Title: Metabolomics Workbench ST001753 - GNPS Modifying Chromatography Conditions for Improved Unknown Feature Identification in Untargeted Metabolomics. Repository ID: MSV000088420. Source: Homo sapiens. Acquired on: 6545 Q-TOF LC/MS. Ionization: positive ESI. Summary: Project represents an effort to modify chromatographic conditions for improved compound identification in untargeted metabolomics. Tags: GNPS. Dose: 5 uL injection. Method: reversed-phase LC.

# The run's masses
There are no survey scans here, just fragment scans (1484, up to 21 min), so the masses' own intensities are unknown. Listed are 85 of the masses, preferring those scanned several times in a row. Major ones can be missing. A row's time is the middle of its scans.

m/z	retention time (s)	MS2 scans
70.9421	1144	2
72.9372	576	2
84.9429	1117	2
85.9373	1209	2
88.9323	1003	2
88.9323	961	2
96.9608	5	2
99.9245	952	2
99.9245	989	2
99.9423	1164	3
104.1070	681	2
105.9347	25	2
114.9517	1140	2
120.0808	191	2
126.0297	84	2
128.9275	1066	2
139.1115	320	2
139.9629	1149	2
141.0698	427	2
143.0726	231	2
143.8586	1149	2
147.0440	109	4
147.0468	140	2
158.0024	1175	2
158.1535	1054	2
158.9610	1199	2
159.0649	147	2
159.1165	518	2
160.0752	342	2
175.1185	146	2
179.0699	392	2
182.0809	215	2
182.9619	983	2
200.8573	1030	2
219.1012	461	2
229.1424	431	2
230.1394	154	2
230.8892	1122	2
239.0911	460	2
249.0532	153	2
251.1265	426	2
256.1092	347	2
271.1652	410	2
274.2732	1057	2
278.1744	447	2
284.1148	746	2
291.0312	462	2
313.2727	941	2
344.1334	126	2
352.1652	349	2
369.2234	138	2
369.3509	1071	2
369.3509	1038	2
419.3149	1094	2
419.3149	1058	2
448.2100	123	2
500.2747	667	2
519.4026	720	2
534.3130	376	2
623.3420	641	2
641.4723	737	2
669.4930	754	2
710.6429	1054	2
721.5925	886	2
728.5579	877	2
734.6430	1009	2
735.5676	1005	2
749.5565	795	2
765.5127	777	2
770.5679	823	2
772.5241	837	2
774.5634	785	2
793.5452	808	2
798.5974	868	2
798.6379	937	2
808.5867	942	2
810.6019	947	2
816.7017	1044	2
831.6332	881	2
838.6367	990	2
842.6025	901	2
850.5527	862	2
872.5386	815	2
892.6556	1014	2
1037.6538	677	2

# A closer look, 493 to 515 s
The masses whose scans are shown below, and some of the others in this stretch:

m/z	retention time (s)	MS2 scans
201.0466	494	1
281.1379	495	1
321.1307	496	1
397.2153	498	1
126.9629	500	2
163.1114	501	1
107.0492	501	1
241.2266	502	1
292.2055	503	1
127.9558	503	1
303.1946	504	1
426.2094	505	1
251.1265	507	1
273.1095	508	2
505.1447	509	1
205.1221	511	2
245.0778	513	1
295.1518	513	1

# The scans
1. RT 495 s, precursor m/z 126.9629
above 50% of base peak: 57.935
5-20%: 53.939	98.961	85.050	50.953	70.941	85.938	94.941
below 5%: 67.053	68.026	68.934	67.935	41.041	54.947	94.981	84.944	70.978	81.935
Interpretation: Likely inorganic or metal-containing ion. Estimated probability 0.80.

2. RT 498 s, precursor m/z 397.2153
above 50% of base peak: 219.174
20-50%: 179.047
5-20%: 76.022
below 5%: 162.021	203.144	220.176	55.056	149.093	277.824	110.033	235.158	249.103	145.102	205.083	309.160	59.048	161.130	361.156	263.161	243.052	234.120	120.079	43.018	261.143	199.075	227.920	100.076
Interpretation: Tentative composition C20H33N2O4S+. Estimated probability 0.58. Class: Carboxylic acids and derivatives.
Peak assignments:
179.047 C5H11N2O3S+
203.144 C14H19O+
219.174 C15H23O+

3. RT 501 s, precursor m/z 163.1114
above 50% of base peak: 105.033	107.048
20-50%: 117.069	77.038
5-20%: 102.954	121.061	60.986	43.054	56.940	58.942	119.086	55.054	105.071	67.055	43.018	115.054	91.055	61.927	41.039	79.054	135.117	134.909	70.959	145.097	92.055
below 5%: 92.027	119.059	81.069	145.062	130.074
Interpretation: Ion formula C11H15O+; adduct and structure open. Estimated probability 0.98.
Peak assignments:
41.039 C3H5+
43.018 C2H3O+
43.054 C3H7+
55.054 C4H7+
67.055 C5H7+ (C6H8O lost)
77.038 C6H5+ (C5H10O lost)
79.054 C6H7+ (C5H8O lost)
91.055 C7H7+ (C4H8O lost)
105.033 C7H5O+ (C4H10 lost)
107.048 C7H7O+ (C4H8 lost)
115.054 C9H7+
117.069 C9H9+ (C2H6O lost)
119.086 C9H11+ (C2H4O lost)
135.117 C10H15+ (CO lost)

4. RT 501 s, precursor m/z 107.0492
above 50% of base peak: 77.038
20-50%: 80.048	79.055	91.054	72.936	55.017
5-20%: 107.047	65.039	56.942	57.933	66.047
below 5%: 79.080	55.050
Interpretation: Tentative composition C7H7O+. Estimated probability 0.90.
Peak assignments:
55.017 C3H3O+ (C4H4 lost)
65.039 C5H5+ (C2H2O lost)
77.038 C6H5+ (CH2O lost)
79.055 C6H7+ (CO lost)

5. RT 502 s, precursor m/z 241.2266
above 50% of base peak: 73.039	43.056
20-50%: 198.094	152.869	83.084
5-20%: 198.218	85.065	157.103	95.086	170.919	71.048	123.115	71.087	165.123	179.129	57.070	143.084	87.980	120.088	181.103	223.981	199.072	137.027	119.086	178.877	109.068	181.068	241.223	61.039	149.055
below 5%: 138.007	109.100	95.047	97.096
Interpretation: Small ions: 95.086 C7H11+, 85.065 C5H9O+, 73.039 C2H5N2O+, 57.070 C4H9+. Formula: undetermined. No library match.

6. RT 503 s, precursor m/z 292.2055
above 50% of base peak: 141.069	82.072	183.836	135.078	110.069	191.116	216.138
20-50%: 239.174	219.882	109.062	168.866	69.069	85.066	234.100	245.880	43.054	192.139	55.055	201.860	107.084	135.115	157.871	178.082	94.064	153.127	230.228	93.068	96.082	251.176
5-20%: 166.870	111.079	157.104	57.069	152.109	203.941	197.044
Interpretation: Tentative composition C21H26N+. Some main peaks are unassigned, so the spectrum may be mixed.

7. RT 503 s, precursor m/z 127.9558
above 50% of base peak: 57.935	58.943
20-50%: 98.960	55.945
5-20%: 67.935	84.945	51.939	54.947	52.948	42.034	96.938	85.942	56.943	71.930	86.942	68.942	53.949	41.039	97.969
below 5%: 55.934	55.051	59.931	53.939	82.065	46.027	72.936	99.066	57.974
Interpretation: Likely inorganic or metal-containing ion. Estimated probability 0.80.

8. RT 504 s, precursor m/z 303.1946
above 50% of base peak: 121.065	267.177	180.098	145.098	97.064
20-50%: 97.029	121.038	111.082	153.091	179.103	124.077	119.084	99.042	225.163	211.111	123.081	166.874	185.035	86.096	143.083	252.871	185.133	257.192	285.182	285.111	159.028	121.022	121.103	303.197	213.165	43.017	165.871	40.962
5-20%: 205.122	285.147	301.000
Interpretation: Small ions: 123.081 C8H11O+, 121.065 C8H9O+, 97.029 C5H5O2+, 86.096 C5H12N+. Commonly read as 86.096 (leucine or isoleucine immonium), though other structures fit. Formula: undetermined. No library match.

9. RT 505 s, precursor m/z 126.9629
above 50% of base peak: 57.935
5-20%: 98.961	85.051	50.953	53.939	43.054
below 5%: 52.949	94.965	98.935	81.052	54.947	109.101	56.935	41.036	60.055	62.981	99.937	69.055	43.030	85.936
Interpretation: Likely inorganic or metal-containing ion. Estimated probability 0.80.

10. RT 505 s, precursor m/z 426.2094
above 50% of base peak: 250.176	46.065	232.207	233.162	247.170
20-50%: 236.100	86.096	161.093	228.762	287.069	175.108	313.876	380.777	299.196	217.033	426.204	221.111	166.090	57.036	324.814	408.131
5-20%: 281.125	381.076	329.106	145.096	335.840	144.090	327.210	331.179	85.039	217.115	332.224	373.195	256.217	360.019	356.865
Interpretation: Mass differences fit C6H8O6 to 250.176. Small ions: 145.096 C6H13N2O2+, 86.096 C5H12N+, 85.039 C3H5N2O+, 46.065 C2H8N+. Commonly read as 86.096 (leucine or isoleucine immonium), though other structures fit. Formula: undetermined. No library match.

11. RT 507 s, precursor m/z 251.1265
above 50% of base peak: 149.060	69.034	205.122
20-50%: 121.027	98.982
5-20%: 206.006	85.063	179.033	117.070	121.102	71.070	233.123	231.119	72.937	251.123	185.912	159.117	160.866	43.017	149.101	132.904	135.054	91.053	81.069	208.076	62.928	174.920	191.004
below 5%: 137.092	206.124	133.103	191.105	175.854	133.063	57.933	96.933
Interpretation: Mass differences fit HF to 231.119. Small ions: 159.117 C12H15+, 117.070 C9H9+, 81.069 C6H9+, 43.017 C2H3O+. Formula: undetermined. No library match.

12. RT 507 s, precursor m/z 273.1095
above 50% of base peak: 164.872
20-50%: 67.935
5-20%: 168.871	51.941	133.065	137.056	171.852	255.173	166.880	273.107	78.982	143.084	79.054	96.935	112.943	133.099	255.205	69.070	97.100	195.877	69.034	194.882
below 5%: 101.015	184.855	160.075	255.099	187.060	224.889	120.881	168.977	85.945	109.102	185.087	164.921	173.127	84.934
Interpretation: Ion formula C14H18NaO4+; adduct and structure open. Another ion of the same compound would help confirm this. Some main peaks are unassigned, so the spectrum may be mixed.

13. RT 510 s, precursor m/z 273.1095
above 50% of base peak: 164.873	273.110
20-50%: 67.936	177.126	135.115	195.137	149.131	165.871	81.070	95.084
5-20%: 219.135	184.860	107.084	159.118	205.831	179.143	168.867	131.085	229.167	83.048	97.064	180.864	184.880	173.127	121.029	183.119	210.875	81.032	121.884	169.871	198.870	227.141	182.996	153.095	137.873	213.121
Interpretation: Ion formula C14H18NaO4+; adduct and structure open. Another ion of the same compound would help confirm this. Some main peaks are unassigned, so the spectrum may be mixed.

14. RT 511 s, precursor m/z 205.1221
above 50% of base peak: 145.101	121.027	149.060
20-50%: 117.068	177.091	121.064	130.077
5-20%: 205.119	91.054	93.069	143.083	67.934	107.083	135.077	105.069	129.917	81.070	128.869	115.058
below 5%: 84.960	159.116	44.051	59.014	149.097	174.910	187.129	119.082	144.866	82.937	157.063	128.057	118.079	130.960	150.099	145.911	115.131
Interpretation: Ion formula C13H17O2+; adduct and structure open. This scan alone may not settle the call. Estimated probability 0.96.
Peak assignments:
81.070 C6H9+
91.054 C7H7+
93.069 C7H9+
121.027 C7H5O2+ (C6H12 lost)
121.064 C8H9O+ (C5H8O lost)
130.077 C10H10+•
145.101 C11H13+ (C2H4O2 lost)
149.060 C9H9O2+ (C4H8 lost)
159.116 C12H15+ (CH2O2 lost)
177.091 C11H13O2+ (C2H4 lost)

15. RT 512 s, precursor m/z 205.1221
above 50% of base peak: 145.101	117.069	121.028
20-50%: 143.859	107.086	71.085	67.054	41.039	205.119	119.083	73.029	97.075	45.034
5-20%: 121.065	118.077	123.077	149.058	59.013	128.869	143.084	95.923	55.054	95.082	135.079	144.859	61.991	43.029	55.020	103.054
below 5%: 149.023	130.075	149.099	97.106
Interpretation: Ion formula C13H17O2+; adduct and structure open. Estimated probability 0.98.
Peak assignments:
41.039 C3H5+
45.034 C2H5O+
55.054 C4H7+
59.013 C2H3O2+
67.054 C5H7+
71.085 C5H11+
73.029 C3H5O2+
103.054 C8H7+
107.086 C8H11+ (C5H6O2 lost)
117.069 C9H9+ (C4H8O2 lost)
118.077 C9H10+•
121.028 C7H5O2+ (C6H12 lost)
121.065 C8H9O+ (C5H8O lost)
145.101 C11H13+ (C2H4O2 lost)

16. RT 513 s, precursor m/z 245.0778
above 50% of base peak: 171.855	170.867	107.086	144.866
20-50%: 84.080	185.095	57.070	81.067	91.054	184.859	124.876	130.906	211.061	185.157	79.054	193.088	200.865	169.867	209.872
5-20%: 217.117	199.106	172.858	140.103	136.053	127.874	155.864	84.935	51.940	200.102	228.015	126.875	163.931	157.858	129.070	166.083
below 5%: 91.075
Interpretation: Small ions: 129.070 C10H9+, 107.086 C8H11+, 91.054 C7H7+, 84.080 C5H10N+, 79.054 C6H7+, 57.070 C4H9+. Commonly read as 91.054 (benzyl or tropylium), 84.080 (lysine or pipecolate immonium), though other structures fit. Formula: undetermined. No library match.

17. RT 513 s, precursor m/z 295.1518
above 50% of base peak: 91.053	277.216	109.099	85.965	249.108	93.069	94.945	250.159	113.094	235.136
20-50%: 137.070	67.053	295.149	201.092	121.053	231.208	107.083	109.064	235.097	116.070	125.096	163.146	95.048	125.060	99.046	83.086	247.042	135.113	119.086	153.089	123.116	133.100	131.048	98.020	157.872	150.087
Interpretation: Tentative composition C14H24NaO5+. This spectrum alone may not be enough to confirm it.

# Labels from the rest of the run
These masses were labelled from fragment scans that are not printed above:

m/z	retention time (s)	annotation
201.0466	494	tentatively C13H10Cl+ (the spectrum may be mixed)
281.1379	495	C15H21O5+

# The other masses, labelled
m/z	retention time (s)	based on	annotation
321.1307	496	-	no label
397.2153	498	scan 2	tentatively C20H33N2O4S+
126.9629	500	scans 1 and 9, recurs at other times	probably an inorganic or metal-containing ion (perhaps background, or a peak's tail)
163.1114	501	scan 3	C11H15O+
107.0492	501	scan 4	tentatively C7H7O+
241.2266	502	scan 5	no label
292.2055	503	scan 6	tentatively C21H26N+ (the spectrum may be mixed)
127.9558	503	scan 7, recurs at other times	probably an inorganic or metal-containing ion (perhaps background, or a peak's tail)
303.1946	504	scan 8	no label
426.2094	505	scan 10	no label
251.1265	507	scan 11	no label
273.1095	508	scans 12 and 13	probably C14H18NaO4+ (the spectrum may be mixed)
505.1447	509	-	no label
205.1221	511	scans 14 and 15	probably C13H17O2+
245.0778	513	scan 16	no label
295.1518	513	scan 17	tentatively C14H24NaO5+